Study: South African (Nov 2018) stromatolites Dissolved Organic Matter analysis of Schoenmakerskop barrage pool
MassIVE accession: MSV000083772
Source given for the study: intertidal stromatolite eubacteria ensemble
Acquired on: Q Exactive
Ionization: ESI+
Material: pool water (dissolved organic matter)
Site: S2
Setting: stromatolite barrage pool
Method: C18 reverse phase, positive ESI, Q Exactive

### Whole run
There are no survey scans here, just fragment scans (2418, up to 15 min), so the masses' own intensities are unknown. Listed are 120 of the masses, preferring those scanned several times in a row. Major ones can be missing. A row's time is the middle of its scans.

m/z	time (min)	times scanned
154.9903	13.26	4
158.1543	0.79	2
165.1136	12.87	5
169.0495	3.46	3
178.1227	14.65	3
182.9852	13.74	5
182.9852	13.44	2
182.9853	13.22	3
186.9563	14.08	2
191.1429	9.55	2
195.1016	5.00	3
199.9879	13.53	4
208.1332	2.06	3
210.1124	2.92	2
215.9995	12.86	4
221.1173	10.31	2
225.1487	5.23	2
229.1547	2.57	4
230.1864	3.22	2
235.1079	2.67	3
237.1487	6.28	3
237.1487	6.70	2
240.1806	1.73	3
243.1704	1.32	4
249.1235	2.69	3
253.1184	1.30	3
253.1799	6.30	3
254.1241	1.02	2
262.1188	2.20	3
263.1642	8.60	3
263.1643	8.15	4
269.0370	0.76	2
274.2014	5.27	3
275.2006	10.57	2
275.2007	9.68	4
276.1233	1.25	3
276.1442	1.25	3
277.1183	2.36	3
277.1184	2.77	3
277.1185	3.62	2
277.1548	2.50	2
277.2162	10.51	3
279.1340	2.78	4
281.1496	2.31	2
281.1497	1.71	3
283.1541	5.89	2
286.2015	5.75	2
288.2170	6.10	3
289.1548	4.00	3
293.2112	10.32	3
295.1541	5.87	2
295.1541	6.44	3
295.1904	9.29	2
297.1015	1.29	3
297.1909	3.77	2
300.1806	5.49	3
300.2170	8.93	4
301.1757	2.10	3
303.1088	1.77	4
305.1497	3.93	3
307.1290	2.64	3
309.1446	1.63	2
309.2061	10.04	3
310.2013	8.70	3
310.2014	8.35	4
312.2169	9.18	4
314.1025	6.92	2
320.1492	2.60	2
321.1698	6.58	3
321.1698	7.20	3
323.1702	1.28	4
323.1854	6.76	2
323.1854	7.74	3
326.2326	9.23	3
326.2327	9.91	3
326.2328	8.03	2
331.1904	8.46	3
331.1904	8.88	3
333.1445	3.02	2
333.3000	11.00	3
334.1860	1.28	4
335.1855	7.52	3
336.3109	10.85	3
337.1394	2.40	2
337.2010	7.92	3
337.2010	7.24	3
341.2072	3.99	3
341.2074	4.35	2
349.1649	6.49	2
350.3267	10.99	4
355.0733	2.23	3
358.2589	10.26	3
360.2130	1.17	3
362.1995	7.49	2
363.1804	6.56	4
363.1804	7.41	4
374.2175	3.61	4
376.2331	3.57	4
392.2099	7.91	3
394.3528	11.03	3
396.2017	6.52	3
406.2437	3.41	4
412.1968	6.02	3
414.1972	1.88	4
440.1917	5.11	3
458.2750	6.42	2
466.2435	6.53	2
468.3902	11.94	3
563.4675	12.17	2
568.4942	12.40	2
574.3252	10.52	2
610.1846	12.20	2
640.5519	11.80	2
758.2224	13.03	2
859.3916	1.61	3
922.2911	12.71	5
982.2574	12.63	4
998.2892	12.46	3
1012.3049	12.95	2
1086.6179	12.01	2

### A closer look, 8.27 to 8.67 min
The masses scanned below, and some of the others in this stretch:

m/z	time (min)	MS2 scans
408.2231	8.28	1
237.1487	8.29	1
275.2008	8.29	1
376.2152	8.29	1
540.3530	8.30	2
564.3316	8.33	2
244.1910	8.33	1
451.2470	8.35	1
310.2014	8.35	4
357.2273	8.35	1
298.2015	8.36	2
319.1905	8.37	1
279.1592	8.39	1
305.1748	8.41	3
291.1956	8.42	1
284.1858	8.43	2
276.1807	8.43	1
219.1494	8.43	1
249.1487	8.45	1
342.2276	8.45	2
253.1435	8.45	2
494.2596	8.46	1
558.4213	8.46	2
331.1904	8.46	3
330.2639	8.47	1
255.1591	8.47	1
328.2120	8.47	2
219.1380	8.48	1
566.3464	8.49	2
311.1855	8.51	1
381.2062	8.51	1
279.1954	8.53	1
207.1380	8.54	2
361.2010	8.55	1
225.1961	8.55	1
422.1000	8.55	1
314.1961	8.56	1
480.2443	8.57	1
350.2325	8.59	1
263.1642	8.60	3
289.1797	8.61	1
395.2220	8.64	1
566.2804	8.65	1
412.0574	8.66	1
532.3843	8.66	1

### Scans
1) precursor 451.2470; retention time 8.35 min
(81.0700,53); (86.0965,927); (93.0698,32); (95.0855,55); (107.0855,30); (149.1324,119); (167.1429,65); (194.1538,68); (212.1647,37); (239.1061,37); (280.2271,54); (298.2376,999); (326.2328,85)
Fragments with one fitting formula: 167.1429 C11H19O+, 149.1324 C11H17+, 95.0855 C7H11+, 86.0965 C5H12N+, 81.0700 C6H9+. Tentative formulas, best first: C20H39N2O7S+ 0.12. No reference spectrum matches.

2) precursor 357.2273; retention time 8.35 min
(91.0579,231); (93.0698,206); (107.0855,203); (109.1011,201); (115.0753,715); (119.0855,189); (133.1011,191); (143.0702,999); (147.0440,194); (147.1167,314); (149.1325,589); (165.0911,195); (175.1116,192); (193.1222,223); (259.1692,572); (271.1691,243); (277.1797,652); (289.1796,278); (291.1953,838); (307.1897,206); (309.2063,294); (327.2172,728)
Tentative composition C19H33O6+.
Peak assignments: 327.2172 C18H31O5+ (CH2O lost); 309.2063 C18H29O4+ (CH4O2 lost); 307.1897 C18H27O4+; 291.1953 C18H27O3+; 289.1796 C18H25O3+; 277.1797 C17H25O3+; 271.1691 C18H23O2+; 259.1692 C17H23O2+; 193.1222 C12H17O2+ (C7H16O4 lost); 175.1116 C12H15O+; 165.0911 C10H13O2+ (C9H20O4 lost); 149.1325 C11H17+; 147.1167 C11H15+; 147.0440 C9H7O2+; 143.0702 C7H11O3+; 133.1011 C10H13+; 119.0855 C9H11+; 115.0753 C6H11O2+; 109.1011 C8H13+; 107.0855 C8H11+; 93.0698 C7H9+

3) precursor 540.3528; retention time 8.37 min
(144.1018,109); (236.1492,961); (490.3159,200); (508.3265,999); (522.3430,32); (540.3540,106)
Likely formula C29H49NO8 ([M+H]+, ion C29H50NO8+).
Peak assignments: 540.3540 precursor; 508.3265 C28H46NO7+ (CH4O lost); 490.3159 C28H44NO6+; 236.1492 C10H22NO5+; 144.1018 C7H14NO2+

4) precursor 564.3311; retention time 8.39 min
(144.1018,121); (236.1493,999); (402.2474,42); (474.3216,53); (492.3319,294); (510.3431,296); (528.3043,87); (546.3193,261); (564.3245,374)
Precursor loses H2O to 546.3193. Fragments with one fitting formula: 144.1018 C7H14NO2+. No confident formula. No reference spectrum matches.

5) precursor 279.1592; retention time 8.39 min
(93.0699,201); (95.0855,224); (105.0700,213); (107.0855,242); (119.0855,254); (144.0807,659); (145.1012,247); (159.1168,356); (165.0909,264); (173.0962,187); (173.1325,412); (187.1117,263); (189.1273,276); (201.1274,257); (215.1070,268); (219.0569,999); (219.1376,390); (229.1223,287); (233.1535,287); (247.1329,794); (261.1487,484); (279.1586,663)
Likely formula C16H22O4 ([M+H]+, ion C16H23O4+).
Peak assignments: 279.1586 precursor; 261.1487 C16H21O3+ (H2O lost); 247.1329 C15H19O3+ (CH4O lost); 233.1535 C15H21O2+ (CH2O2 lost); 229.1223 C15H17O2+; 219.1376 C14H19O2+ (C2H4O2 lost); 215.1070 C14H15O2+; 201.1274 C14H17O+ (C2H6O3 lost); 189.1273 C13H17O+ (C3H6O3 lost); 187.1117 C13H15O+ (C3H8O3 lost); 173.1325 C13H17+ (C3H6O4 lost); 173.0962 C12H13O+ (C4H10O3 lost); 165.0909 C10H13O2+ (C6H10O2 lost); 159.1168 C12H15+ (C4H8O4 lost); 145.1012 C11H13+ (C5H10O4 lost); 119.0855 C9H11+ (C7H12O4 lost); 107.0855 C8H11+ (C8H12O4 lost); 105.0700 C8H9+ (C8H14O4 lost); 95.0855 C7H11+ (C9H12O4 lost); 93.0699 C7H9+ (C9H14O4 lost)

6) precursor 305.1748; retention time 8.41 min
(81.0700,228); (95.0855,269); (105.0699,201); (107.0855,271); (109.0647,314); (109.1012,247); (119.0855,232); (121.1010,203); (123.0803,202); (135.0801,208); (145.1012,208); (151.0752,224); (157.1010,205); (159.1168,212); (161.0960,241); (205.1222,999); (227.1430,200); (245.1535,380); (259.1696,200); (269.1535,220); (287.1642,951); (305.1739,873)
Composition C18H25O4+; not identified further.
Peak assignments: 305.1739 precursor; 287.1642 C18H23O3+ (H2O lost); 269.1535 C18H21O2+ (2 H2O lost); 259.1696 C17H23O2+ (CH2O2 lost); 245.1535 C16H21O2+ (C2H4O2 lost); 227.1430 C16H19O+ (C2H6O3 lost); 205.1222 C13H17O2+ (C5H8O2 lost); 161.0960 C11H13O+ (C7H12O3 lost); 159.1168 C12H15+ (C6H10O4 lost); 157.1010 C12H13+ (C6H12O4 lost); 151.0752 C9H11O2+ (C9H14O2 lost); 145.1012 C11H13+ (C7H12O4 lost); 135.0801 C9H11O+ (C9H14O3 lost); 123.0803 C8H11O+ (C10H14O3 lost); 119.0855 C9H11+ (C9H14O4 lost); 109.1012 C8H13+ (C10H12O4 lost); 109.0647 C7H9O+ (C11H16O3 lost); 107.0855 C8H11+ (C10H14O4 lost); 105.0699 C8H9+; 95.0855 C7H11+; 81.0700 C6H9+

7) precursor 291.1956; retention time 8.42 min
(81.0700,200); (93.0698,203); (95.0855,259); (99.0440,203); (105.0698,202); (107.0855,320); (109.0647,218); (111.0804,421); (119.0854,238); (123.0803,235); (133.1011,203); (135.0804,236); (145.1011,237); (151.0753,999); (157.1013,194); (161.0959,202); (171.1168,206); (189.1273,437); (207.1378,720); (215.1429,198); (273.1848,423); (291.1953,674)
Composition C18H27O3+; not identified further.
Peak assignments: 291.1953 precursor; 273.1848 C18H25O2+ (H2O lost); 215.1429 C15H19O+ (C3H8O2 lost); 207.1378 C13H19O2+ (C5H8O lost); 189.1273 C13H17O+ (C5H10O2 lost); 171.1168 C13H15+ (C5H12O3 lost); 161.0959 C11H13O+ (C7H14O2 lost); 157.1013 C12H13+ (C6H14O3 lost); 151.0753 C9H11O2+ (C9H16O lost); 145.1011 C11H13+ (C7H14O3 lost); 135.0804 C9H11O+ (C9H16O2 lost); 133.1011 C10H13+ (C8H14O3 lost); 123.0803 C8H11O+ (C10H16O2 lost); 119.0854 C9H11+ (C9H16O3 lost); 111.0804 C7H11O+ (C11H16O2 lost); 109.0647 C7H9O+ (C11H18O2 lost); 107.0855 C8H11+ (C10H16O3 lost); 105.0698 C8H9+ (C10H18O3 lost); 99.0440 C5H7O2+ (C13H20O lost); 95.0855 C7H11+ (C11H16O3 lost); 93.0698 C7H9+ (C11H18O3 lost); 81.0700 C6H9+

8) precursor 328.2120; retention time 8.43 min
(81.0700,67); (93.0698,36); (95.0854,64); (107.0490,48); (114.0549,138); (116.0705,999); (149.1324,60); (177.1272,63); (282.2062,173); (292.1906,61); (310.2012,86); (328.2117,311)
Composition C17H30NO5+; not identified further. Likely class: Carboxylic acids and derivatives.
Peak assignments: 328.2117 precursor; 310.2012 C17H28NO4+ (H2O lost); 292.1906 C17H26NO3+ (2 H2O lost); 282.2062 C16H28NO3+ (CH2O2 lost); 177.1272 C12H17O+ (C5H13NO4 lost); 149.1324 C11H17+ (C6H13NO5 lost); 116.0705 C5H10NO2+; 114.0549 C5H8NO2+; 107.0490 C7H7O+; 95.0854 C7H11+; 81.0700 C6H9+

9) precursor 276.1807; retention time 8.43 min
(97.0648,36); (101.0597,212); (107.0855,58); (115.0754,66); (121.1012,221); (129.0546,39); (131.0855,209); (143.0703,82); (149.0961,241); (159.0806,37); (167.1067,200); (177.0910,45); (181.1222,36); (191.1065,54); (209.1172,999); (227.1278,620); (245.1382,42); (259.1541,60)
Composition C13H26NO5+; not identified further.
Peak assignments: 259.1541 C13H23O5+ (NH3 lost); 245.1382 C12H21O5+ (CH5N lost); 227.1278 C12H19O4+; 209.1172 C12H17O3+; 191.1065 C12H15O2+; 177.0910 C11H13O2+; 167.1067 C10H15O2+; 149.0961 C10H13O+; 143.0703 C7H11O3+ (C6H15NO2 lost); 131.0855 C10H11+; 115.0754 C6H11O2+ (C7H15NO3 lost); 107.0855 C8H11+; 101.0597 C5H9O2+ (C8H17NO3 lost)

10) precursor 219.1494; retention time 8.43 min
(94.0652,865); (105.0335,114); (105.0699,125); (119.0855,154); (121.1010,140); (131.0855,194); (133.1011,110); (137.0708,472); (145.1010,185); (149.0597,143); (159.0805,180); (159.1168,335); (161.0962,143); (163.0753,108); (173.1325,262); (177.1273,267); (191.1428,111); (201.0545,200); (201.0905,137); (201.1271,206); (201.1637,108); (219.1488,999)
Likely 1-cyclohexyl-3-phenylurea, O=C(Nc1ccccc1)NC1CCCCC1 (C13H18N2O, [M+H]+).
Possible structures for C13H18N2O [M+H]+ (probability): 0.76 1-cyclohexyl-3-phenylurea, O=C(Nc1ccccc1)NC1CCCCC1; 0.24 other
Peak assignments: 219.1488 precursor; 177.1273 C12H17O+ (CH2N2 lost); 161.0962 C11H13O+ (C2H6N2 lost); 159.1168 C12H15+ (CH4N2O lost); 159.0805 C11H11O+ (C2H8N2 lost); 145.1010 C11H13+ (C2H6N2O lost); 137.0708 C7H9N2O+ (C6H10 lost); 133.1011 C10H13+ (C3H6N2O lost); 131.0855 C10H11+ (C3H8N2O lost); 119.0855 C9H11+ (C4H8N2O lost); 105.0699 C8H9+ (C5H10N2O lost); 105.0335 C7H5O+ (C6H14N2 lost); 94.0652 C6H8N+ (C7H11NO lost)

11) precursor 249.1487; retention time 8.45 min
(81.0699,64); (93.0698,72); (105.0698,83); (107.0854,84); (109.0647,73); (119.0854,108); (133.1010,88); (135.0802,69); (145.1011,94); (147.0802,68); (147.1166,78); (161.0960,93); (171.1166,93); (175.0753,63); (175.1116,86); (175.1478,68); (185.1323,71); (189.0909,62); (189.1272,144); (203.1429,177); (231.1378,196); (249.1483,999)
Composition C15H21O3+; not identified further.
Peak assignments: 249.1483 precursor; 231.1378 C15H19O2+ (H2O lost); 203.1429 C14H19O+ (CH2O2 lost); 189.1272 C13H17O+ (C2H4O2 lost); 189.0909 C12H13O2+ (C3H8O lost); 185.1323 C14H17+ (CH2O2 + H2O lost); 175.1478 C13H19+ (C2H2O3 lost); 175.1116 C12H15O+ (C3H6O2 lost); 175.0753 C11H11O2+ (C4H10O lost); 171.1166 C13H15+ (C2H6O3 lost); 161.0960 C11H13O+ (C4H8O2 lost); 147.1166 C11H15+ (C4H6O3 lost); 147.0802 C10H11O+ (C5H10O2 lost); 145.1011 C11H13+ (C4H8O3 lost); 135.0802 C9H11O+ (C6H10O2 lost); 133.1010 C10H13+ (C5H8O3 lost); 119.0854 C9H11+ (C6H10O3 lost); 109.0647 C7H9O+ (C8H12O2 lost); 107.0854 C8H11+ (C7H10O3 lost); 105.0698 C8H9+ (C7H12O3 lost); 93.0698 C7H9+ (C8H12O3 lost); 81.0699 C6H9+ (C9H12O3 lost)

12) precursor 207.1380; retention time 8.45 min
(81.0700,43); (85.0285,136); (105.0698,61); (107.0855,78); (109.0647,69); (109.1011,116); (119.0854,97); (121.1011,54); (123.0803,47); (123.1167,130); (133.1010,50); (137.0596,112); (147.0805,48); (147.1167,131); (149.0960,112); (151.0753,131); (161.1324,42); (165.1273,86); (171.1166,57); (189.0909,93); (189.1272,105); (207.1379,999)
Composition C13H19O2+; not identified further.
Peak assignments: 207.1379 precursor; 189.1272 C13H17O+ (H2O lost); 171.1166 C13H15+ (2 H2O lost); 165.1273 C11H17O+ (C2H2O lost); 161.1324 C12H17+ (CH2O2 lost); 151.0753 C9H11O2+ (C4H8 lost); 149.0960 C10H13O+ (C3H6O lost); 147.1167 C11H15+ (C2H4O2 lost); 147.0805 C10H11O+ (C3H8O lost); 137.0596 C8H9O2+ (C5H10 lost); 133.1010 C10H13+ (C3H6O2 lost); 123.1167 C9H15+ (C4H4O2 lost); 123.0803 C8H11O+ (C5H8O lost); 119.0854 C9H11+ (C4H8O2 lost); 109.1011 C8H13+ (C5H6O2 lost); 109.0647 C7H9O+ (C6H10O lost); 107.0855 C8H11+ (C5H8O2 lost); 105.0698 C8H9+ (C5H10O2 lost); 85.0285 C4H5O2+ (C9H14 lost); 81.0700 C6H9+ (C7H10O2 lost)

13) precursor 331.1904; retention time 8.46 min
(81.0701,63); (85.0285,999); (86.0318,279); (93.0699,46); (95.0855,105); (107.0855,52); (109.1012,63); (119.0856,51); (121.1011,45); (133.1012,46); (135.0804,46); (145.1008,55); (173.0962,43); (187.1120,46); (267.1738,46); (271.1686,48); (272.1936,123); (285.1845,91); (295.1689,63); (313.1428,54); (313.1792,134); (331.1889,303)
Composition C20H27O4+; not identified further.
Peak assignments: 331.1889 precursor; 313.1792 C20H25O3+ (H2O lost); 295.1689 C20H23O2+ (2 H2O lost); 285.1845 C19H25O2+ (CH2O2 lost); 271.1686 C18H23O2+ (C2H4O2 lost); 267.1738 C19H23O+ (CH2O2 + H2O lost); 187.1120 C13H15O+ (C7H12O3 lost); 173.0962 C12H13O+ (C8H14O3 lost); 145.1008 C11H13+ (C9H14O4 lost); 135.0804 C9H11O+ (C11H16O3 lost); 133.1012 C10H13+ (C10H14O4 lost); 119.0856 C9H11+; 109.1012 C8H13+; 107.0855 C8H11+; 95.0855 C7H11+; 93.0699 C7H9+; 85.0285 C4H5O2+; 81.0701 C6H9+

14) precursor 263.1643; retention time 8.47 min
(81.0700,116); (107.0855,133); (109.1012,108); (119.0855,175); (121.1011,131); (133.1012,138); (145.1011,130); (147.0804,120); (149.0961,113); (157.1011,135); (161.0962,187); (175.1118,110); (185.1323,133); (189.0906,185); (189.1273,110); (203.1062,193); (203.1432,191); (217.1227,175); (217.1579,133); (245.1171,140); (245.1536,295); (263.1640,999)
Composition C16H23O3+; not identified further.
Peak assignments: 263.1640 precursor; 245.1536 C16H21O2+ (H2O lost); 217.1579 C15H21O+ (CH2O2 lost); 217.1227 C14H17O2+ (C2H6O lost); 203.1432 C14H19O+ (C2H4O2 lost); 203.1062 C13H15O2+ (C3H8O lost); 189.1273 C13H17O+ (C3H6O2 lost); 189.0906 C12H13O2+ (C4H10O lost); 185.1323 C14H17+ (C2H6O3 lost); 175.1118 C12H15O+ (C4H8O2 lost); 161.0962 C11H13O+ (C5H10O2 lost); 157.1011 C12H13+ (C4H10O3 lost); 149.0961 C10H13O+ (C6H10O2 lost); 147.0804 C10H11O+ (C6H12O2 lost); 145.1011 C11H13+ (C5H10O3 lost); 133.1012 C10H13+ (C6H10O3 lost); 119.0855 C9H11+ (C7H12O3 lost); 109.1012 C8H13+ (C8H10O3 lost); 107.0855 C8H11+ (C8H12O3 lost); 81.0700 C6H9+ (C10H14O3 lost)

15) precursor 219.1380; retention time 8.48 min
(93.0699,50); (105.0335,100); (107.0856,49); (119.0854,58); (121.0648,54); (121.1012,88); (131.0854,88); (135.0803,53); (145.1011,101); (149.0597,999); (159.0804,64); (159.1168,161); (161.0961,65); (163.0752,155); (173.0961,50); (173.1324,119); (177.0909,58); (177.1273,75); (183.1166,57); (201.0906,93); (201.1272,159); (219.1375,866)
Composition C14H19O2+; not identified further.
Peak assignments: 219.1375 precursor; 201.1272 C14H17O+ (H2O lost); 183.1166 C14H15+ (2 H2O lost); 177.1273 C12H17O+ (C2H2O lost); 177.0909 C11H13O2+ (C3H6 lost); 173.1324 C13H17+ (CH2O2 lost); 173.0961 C12H13O+ (C2H6O lost); 163.0752 C10H11O2+ (C4H8 lost); 161.0961 C11H13O+ (C3H6O lost); 159.1168 C12H15+ (C2H4O2 lost); 159.0804 C11H11O+ (C3H8O lost); 149.0597 C9H9O2+ (C5H10 lost); 145.1011 C11H13+ (C3H6O2 lost); 135.0803 C9H11O+ (C5H8O lost); 131.0854 C10H11+ (C4H8O2 lost); 121.0648 C8H9O+ (C6H10O lost); 119.0854 C9H11+ (C5H8O2 lost); 107.0856 C8H11+ (C6H8O2 lost); 105.0335 C7H5O+ (C7H14O lost); 93.0699 C7H9+ (C7H10O2 lost)

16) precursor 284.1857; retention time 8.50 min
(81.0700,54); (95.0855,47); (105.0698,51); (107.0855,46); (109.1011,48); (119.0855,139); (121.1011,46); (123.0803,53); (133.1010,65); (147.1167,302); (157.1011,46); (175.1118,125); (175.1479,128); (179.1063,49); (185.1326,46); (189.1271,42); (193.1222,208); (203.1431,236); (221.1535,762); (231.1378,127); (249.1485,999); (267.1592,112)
Composition C15H26NO4+; not identified further.
Peak assignments: 267.1592 C15H23O4+ (NH3 lost); 249.1485 C15H21O3+ (H2O + NH3 lost); 231.1378 C15H19O2+ (2 H2O + NH3 lost); 221.1535 C14H21O2+ (CH5NO2 lost); 203.1431 C14H19O+; 193.1222 C12H17O2+ (C3H9NO2 lost); 189.1271 C13H17O+; 185.1326 C14H17+; 179.1063 C11H15O2+ (C4H11NO2 lost); 175.1479 C13H19+ (C2H7NO4 lost); 175.1118 C12H15O+; 157.1011 C12H13+; 147.1167 C11H15+ (C4H11NO4 lost); 133.1010 C10H13+ (C5H13NO4 lost); 123.0803 C8H11O+ (C7H15NO3 lost); 119.0855 C9H11+ (C6H15NO4 lost); 109.1011 C8H13+ (C7H13NO4 lost); 107.0855 C8H11+ (C7H15NO4 lost); 105.0698 C8H9+ (C7H17NO4 lost); 95.0855 C7H11+ (C8H15NO4 lost); 81.0700 C6H9+

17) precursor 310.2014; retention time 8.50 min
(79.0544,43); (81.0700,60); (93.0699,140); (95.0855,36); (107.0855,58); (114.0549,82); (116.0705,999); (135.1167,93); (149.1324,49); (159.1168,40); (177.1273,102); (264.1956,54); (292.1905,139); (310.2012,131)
Composition C17H28NO4+; not identified further.
Peak assignments: 310.2012 precursor; 292.1905 C17H26NO3+ (H2O lost); 264.1956 C16H26NO2+ (CH2O2 lost); 177.1273 C12H17O+ (C5H11NO3 lost); 159.1168 C12H15+ (C5H13NO4 lost); 149.1324 C11H17+ (C6H11NO4 lost); 135.1167 C10H15+ (C7H13NO4 lost); 116.0705 C5H10NO2+ (C12H18O2 lost); 114.0549 C5H8NO2+ (C12H20O2 lost); 107.0855 C8H11+; 93.0699 C7H9+; 81.0700 C6H9+; 79.0544 C6H7+

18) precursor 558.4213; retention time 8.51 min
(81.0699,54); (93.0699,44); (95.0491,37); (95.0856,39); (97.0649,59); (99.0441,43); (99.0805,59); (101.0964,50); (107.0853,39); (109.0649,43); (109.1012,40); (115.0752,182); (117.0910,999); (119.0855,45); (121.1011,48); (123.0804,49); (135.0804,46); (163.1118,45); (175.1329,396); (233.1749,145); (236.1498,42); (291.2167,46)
Likely PPG (9), CC(O)COC(C)COC(C)COC(C)COC(C)COC(C)COC(C)COC(C)COC(C)CO (C27H56O10, [M+NH4]+).
Possible structures for C27H56O10 [M+NH4]+ (probability): 0.80 PPG (9), CC(O)COC(C)COC(C)COC(C)COC(C)COC(C)COC(C)COC(C)COC(C)CO; 0.20 other
Peak assignments: 291.2167 C15H31O5+; 236.1498 C10H22NO5+; 233.1749 C12H25O4+; 175.1329 C9H19O3+; 163.1118 C11H15O+; 135.0804 C9H11O+; 123.0804 C8H11O+; 119.0855 C9H11+; 117.0910 C6H13O2+; 115.0752 C6H11O2+; 109.0649 C7H9O+; 101.0964 C6H13O+; 99.0805 C6H11O+; 99.0441 C5H7O2+; 97.0649 C6H9O+; 93.0699 C7H9+; 81.0699 C6H9+

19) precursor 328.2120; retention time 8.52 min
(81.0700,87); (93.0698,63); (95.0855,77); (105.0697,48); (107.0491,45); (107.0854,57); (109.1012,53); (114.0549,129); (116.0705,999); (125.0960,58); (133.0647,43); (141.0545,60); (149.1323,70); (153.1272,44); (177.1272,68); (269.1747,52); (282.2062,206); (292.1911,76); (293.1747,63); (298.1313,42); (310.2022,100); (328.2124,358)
Composition C17H30NO5+; not identified further.
Peak assignments: 328.2124 precursor; 293.1747 C17H25O4+ (H2O + NH3 lost); 292.1911 C17H26NO3+ (2 H2O lost); 282.2062 C16H28NO3+ (CH2O2 lost); 269.1747 C15H25O4+ (C2H5NO lost); 177.1272 C12H17O+ (C5H13NO4 lost); 153.1272 C10H17O+ (C7H13NO4 lost); 149.1323 C11H17+ (C6H13NO5 lost); 141.0545 C7H9O3+ (C10H21NO2 lost); 133.0647 C9H9O+; 125.0960 C8H13O+; 116.0705 C5H10NO2+; 114.0549 C5H8NO2+; 109.1012 C8H13+; 107.0854 C8H11+; 107.0491 C7H7O+; 105.0697 C8H9+; 95.0855 C7H11+; 93.0698 C7H9+; 81.0700 C6H9+

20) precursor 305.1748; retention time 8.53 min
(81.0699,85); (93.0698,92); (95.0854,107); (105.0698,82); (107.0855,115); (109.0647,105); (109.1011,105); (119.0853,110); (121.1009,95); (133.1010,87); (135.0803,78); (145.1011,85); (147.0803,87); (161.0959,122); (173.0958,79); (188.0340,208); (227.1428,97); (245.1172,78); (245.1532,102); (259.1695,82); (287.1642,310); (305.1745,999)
Composition C18H25O4+; not identified further.
Possible structures for C18H24O4 [M+H]+ (probability): 0.20 C=C1CCC(C2CC(=O)OC2=O)C(=O)CCC2C1CC2(C)C; 0.80 other
Peak assignments: 305.1745 precursor; 287.1642 C18H23O3+ (H2O lost); 259.1695 C17H23O2+ (CH2O2 lost); 245.1532 C16H21O2+ (C2H4O2 lost); 245.1172 C15H17O3+ (C3H8O lost); 227.1428 C16H19O+ (C2H6O3 lost); 173.0958 C12H13O+ (C6H12O3 lost); 161.0959 C11H13O+ (C7H12O3 lost); 147.0803 C10H11O+ (C8H14O3 lost); 145.1011 C11H13+ (C7H12O4 lost); 135.0803 C9H11O+ (C9H14O3 lost); 133.1010 C10H13+ (C8H12O4 lost); 119.0853 C9H11+ (C9H14O4 lost); 109.1011 C8H13+ (C10H12O4 lost); 109.0647 C7H9O+ (C11H16O3 lost); 107.0855 C8H11+ (C10H14O4 lost); 105.0698 C8H9+; 95.0854 C7H11+; 93.0698 C7H9+; 81.0699 C6H9+

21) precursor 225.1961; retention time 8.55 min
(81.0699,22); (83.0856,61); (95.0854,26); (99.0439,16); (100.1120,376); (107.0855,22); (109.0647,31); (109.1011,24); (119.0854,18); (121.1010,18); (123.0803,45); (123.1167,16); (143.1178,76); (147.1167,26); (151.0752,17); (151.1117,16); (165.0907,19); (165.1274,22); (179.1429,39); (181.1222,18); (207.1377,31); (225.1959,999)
Likely Dicyclohexylurea, O=C(NC1CCCCC1)NC1CCCCC1 (C13H24N2O, [M+H]+).
Possible structures for C13H24N2O [M+H]+ (probability): 0.70 Dicyclohexylurea, O=C(NC1CCCCC1)NC1CCCCC1; 0.30 other
Peak assignments: 225.1959 precursor; 179.1429 C12H19O+ (CH6N2 lost); 165.1274 C11H17O+ (C2H8N2 lost); 151.1117 C10H15O+ (C3H10N2 lost); 147.1167 C11H15+; 143.1178 C7H15N2O+ (piece *NC(=O)NC1CCCCC1); 123.1167 C9H15+ (C4H10N2O lost); 123.0803 C8H11O+ (C5H14N2 lost); 119.0854 C9H11+; 109.1011 C8H13+ (C5H12N2O lost); 109.0647 C7H9O+ (C6H16N2 lost); 107.0855 C8H11+ (C5H14N2O lost); 100.1120 C6H14N+ (piece *NC1CCCCC1); 95.0854 C7H11+ (C6H14N2O lost); 83.0856 C6H11+ (piece *C1CCCCC1); 81.0699 C6H9+ (C7H16N2O lost)

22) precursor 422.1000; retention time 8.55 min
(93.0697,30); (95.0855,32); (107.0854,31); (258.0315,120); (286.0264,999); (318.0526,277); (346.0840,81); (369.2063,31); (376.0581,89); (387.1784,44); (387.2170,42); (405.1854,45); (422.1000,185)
Likely O-Des[2-aminoethyl]-O-carboxymethyl dehydroamlodipine, CCOC(=O)c1c(COCC(=O)O)nc(C)c(C(=O)OC)c1-c1ccccc1Cl (C20H20ClNO7, [M+H]+). Likely class: Benzene and substituted derivatives.
Possible structures for C20H20ClNO7 [M+H]+ (probability): 0.90 O-Des[2-aminoethyl]-O-carboxymethyl dehydroamlodipine, CCOC(=O)c1c(COCC(=O)O)nc(C)c(C(=O)OC)c1-c1ccccc1Cl; 0.10 other
Peak assignments: 422.1000 precursor; 376.0581 C18H15ClNO6+ (C2H6O lost); 346.0840 C18H17ClNO4+ (piece *Cc1nc(C)c(C(=O)OC)c(-c2ccccc2Cl)c1C(=O)OCC); 318.0526 C16H13ClNO4+ (C4H8O3 lost); 286.0264 C15H9ClNO3+ (C5H12O4 lost); 258.0315 C14H9ClNO2+ (C6H12O5 lost)

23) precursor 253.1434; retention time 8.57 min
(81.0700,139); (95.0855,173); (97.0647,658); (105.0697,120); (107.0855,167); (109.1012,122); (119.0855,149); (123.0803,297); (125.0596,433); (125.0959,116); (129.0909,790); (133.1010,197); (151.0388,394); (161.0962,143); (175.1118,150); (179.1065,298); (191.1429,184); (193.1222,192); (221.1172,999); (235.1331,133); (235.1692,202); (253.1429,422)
Composition C14H21O4+; not identified further.
Peak assignments: 253.1429 precursor; 235.1331 C14H19O3+ (H2O lost); 221.1172 C13H17O3+ (CH4O lost); 193.1222 C12H17O2+ (C2H4O2 lost); 191.1429 C13H19O+ (CH2O3 lost); 179.1065 C11H15O2+ (C3H6O2 lost); 175.1118 C12H15O+ (C2H6O3 lost); 161.0962 C11H13O+ (C3H8O3 lost); 151.0388 C8H7O3+ (C6H14O lost); 133.1010 C10H13+ (C4H8O4 lost); 129.0909 C7H13O2+ (C7H8O2 lost); 125.0959 C8H13O+ (C6H8O3 lost); 125.0596 C7H9O2+ (C7H12O2 lost); 123.0803 C8H11O+ (C6H10O3 lost); 119.0855 C9H11+ (C5H10O4 lost); 109.1012 C8H13+ (C6H8O4 lost); 107.0855 C8H11+ (C6H10O4 lost); 105.0697 C8H9+ (C6H12O4 lost); 97.0647 C6H9O+ (C8H12O3 lost); 95.0855 C7H11+ (C7H10O4 lost); 81.0700 C6H9+ (C8H12O4 lost)

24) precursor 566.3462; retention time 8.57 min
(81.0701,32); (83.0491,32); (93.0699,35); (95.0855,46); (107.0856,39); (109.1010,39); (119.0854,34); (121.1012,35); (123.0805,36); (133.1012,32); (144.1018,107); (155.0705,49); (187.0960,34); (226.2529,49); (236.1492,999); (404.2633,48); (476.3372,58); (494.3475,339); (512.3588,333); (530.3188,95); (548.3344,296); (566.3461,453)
Precursor loses H2O to 548.3344. Fragments with one fitting formula: 144.1018 C7H14NO2+. Tentative formulas, best first: C29H53KNO7+ 0.08. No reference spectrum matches.

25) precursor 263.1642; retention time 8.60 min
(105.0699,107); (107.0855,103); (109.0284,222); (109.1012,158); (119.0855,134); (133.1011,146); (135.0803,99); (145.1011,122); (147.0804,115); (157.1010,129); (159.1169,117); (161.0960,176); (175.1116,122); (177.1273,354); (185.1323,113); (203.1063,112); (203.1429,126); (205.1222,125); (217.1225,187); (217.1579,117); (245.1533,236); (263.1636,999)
Composition C16H23O3+; not identified further.
Peak assignments: 263.1636 precursor; 245.1533 C16H21O2+ (H2O lost); 217.1579 C15H21O+ (CH2O2 lost); 217.1225 C14H17O2+ (C2H6O lost); 205.1222 C13H17O2+ (C3H6O lost); 203.1429 C14H19O+ (C2H4O2 lost); 203.1063 C13H15O2+ (C3H8O lost); 185.1323 C14H17+ (C2H6O3 lost); 177.1273 C12H17O+ (C4H6O2 lost); 175.1116 C12H15O+ (C4H8O2 lost); 161.0960 C11H13O+ (C5H10O2 lost); 159.1169 C12H15+ (C4H8O3 lost); 157.1010 C12H13+ (C4H10O3 lost); 147.0804 C10H11O+ (C6H12O2 lost); 145.1011 C11H13+ (C5H10O3 lost); 135.0803 C9H11O+ (C7H12O2 lost); 133.1011 C10H13+ (C6H10O3 lost); 119.0855 C9H11+ (C7H12O3 lost); 109.1012 C8H13+ (C8H10O3 lost); 109.0284 C6H5O2+ (C10H18O lost); 107.0855 C8H11+ (C8H12O3 lost); 105.0699 C8H9+ (C8H14O3 lost)

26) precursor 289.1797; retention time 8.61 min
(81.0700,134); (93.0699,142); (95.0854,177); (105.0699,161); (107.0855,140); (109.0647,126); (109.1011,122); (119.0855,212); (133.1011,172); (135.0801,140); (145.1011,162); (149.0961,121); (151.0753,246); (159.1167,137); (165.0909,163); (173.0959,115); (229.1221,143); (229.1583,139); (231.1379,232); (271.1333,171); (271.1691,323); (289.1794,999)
Composition C18H25O3+; not identified further.
Peak assignments: 289.1794 precursor; 271.1691 C18H23O2+ (H2O lost); 231.1379 C15H19O2+ (C3H6O lost); 229.1583 C16H21O+ (C2H4O2 lost); 229.1221 C15H17O2+ (C3H8O lost); 173.0959 C12H13O+ (C6H12O2 lost); 165.0909 C10H13O2+ (C8H12O lost); 159.1167 C12H15+ (C6H10O3 lost); 151.0753 C9H11O2+ (C9H14O lost); 149.0961 C10H13O+ (C8H12O2 lost); 145.1011 C11H13+ (C7H12O3 lost); 135.0801 C9H11O+ (C9H14O2 lost); 133.1011 C10H13+ (C8H12O3 lost); 119.0855 C9H11+ (C9H14O3 lost); 109.1011 C8H13+ (C10H12O3 lost); 109.0647 C7H9O+ (C11H16O2 lost); 107.0855 C8H11+ (C10H14O3 lost); 105.0699 C8H9+ (C10H16O3 lost); 95.0854 C7H11+ (C11H14O3 lost); 93.0699 C7H9+ (C11H16O3 lost); 81.0700 C6H9+

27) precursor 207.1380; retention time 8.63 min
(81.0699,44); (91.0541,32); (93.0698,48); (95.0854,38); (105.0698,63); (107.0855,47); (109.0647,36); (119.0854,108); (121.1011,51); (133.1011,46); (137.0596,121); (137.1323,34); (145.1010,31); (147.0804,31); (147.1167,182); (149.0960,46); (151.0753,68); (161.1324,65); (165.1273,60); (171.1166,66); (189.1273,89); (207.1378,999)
Composition C13H19O2+; not identified further.
Peak assignments: 207.1378 precursor; 189.1273 C13H17O+ (H2O lost); 171.1166 C13H15+ (2 H2O lost); 165.1273 C11H17O+ (C2H2O lost); 161.1324 C12H17+ (CH2O2 lost); 151.0753 C9H11O2+ (C4H8 lost); 149.0960 C10H13O+ (C3H6O lost); 147.1167 C11H15+ (C2H4O2 lost); 147.0804 C10H11O+ (C3H8O lost); 145.1010 C11H13+ (C2H6O2 lost); 137.1323 C10H17+ (C3H2O2 lost); 137.0596 C8H9O2+ (C5H10 lost); 133.1011 C10H13+ (C3H6O2 lost); 119.0854 C9H11+ (C4H8O2 lost); 109.0647 C7H9O+ (C6H10O lost); 107.0855 C8H11+ (C5H8O2 lost); 105.0698 C8H9+ (C5H10O2 lost); 95.0854 C7H11+ (C6H8O2 lost); 93.0698 C7H9+ (C6H10O2 lost); 91.0541 C7H7+ (C6H12O2 lost); 81.0699 C6H9+ (C7H10O2 lost)

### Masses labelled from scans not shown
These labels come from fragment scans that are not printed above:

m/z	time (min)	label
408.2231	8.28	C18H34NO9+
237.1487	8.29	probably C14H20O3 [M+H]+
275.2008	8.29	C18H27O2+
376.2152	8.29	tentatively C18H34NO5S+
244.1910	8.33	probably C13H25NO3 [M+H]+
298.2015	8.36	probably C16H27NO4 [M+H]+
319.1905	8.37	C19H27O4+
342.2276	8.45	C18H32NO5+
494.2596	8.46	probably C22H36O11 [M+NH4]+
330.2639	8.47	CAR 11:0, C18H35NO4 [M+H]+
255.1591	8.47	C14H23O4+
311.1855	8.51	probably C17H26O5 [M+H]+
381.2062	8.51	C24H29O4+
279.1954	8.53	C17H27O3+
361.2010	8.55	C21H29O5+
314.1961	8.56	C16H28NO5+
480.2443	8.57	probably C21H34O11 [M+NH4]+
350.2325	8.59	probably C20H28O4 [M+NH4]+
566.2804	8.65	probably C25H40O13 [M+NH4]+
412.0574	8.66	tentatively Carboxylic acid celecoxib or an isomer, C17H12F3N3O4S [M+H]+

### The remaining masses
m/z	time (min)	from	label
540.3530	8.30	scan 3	probably C29H49NO8 [M+H]+
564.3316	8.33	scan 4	unlabelled
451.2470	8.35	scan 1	unlabelled
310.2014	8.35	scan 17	C17H28NO4+
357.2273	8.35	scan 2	tentatively C19H33O6+
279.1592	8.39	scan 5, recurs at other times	probably C16H22O4 [M+H]+ (perhaps background, or a peak's tail)
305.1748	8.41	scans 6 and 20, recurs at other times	C18H25O4+ (perhaps background, or a peak's tail)
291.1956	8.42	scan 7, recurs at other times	C18H27O3+ (perhaps background, or a peak's tail)
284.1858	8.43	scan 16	C15H26NO4+
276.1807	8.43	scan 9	C13H26NO5+
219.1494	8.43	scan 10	likely 1-cyclohexyl-3-phenylurea, C13H18N2O [M+H]+
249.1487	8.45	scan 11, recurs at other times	C15H21O3+ (perhaps background, or a peak's tail)
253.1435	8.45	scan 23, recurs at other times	C14H21O4+ (perhaps background, or a peak's tail)
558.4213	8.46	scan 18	likely PPG (9), C27H56O10 [M+NH4]+, usually a lab contaminant
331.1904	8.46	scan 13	C20H27O4+
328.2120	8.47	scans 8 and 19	C17H30NO5+
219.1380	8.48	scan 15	C14H19O2+
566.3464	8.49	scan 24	unlabelled
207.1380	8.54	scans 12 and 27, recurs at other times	C13H19O2+ (perhaps background, or a peak's tail)
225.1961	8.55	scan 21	likely Dicyclohexylurea, C13H24N2O [M+H]+, usually a lab contaminant
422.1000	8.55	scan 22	likely O-Des[2-aminoethyl]-O-carboxymethyl dehydroamlodipine, C20H20ClNO7 [M+H]+
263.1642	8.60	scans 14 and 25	C16H23O3+
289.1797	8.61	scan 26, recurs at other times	C18H25O3+ (perhaps background, or a peak's tail)
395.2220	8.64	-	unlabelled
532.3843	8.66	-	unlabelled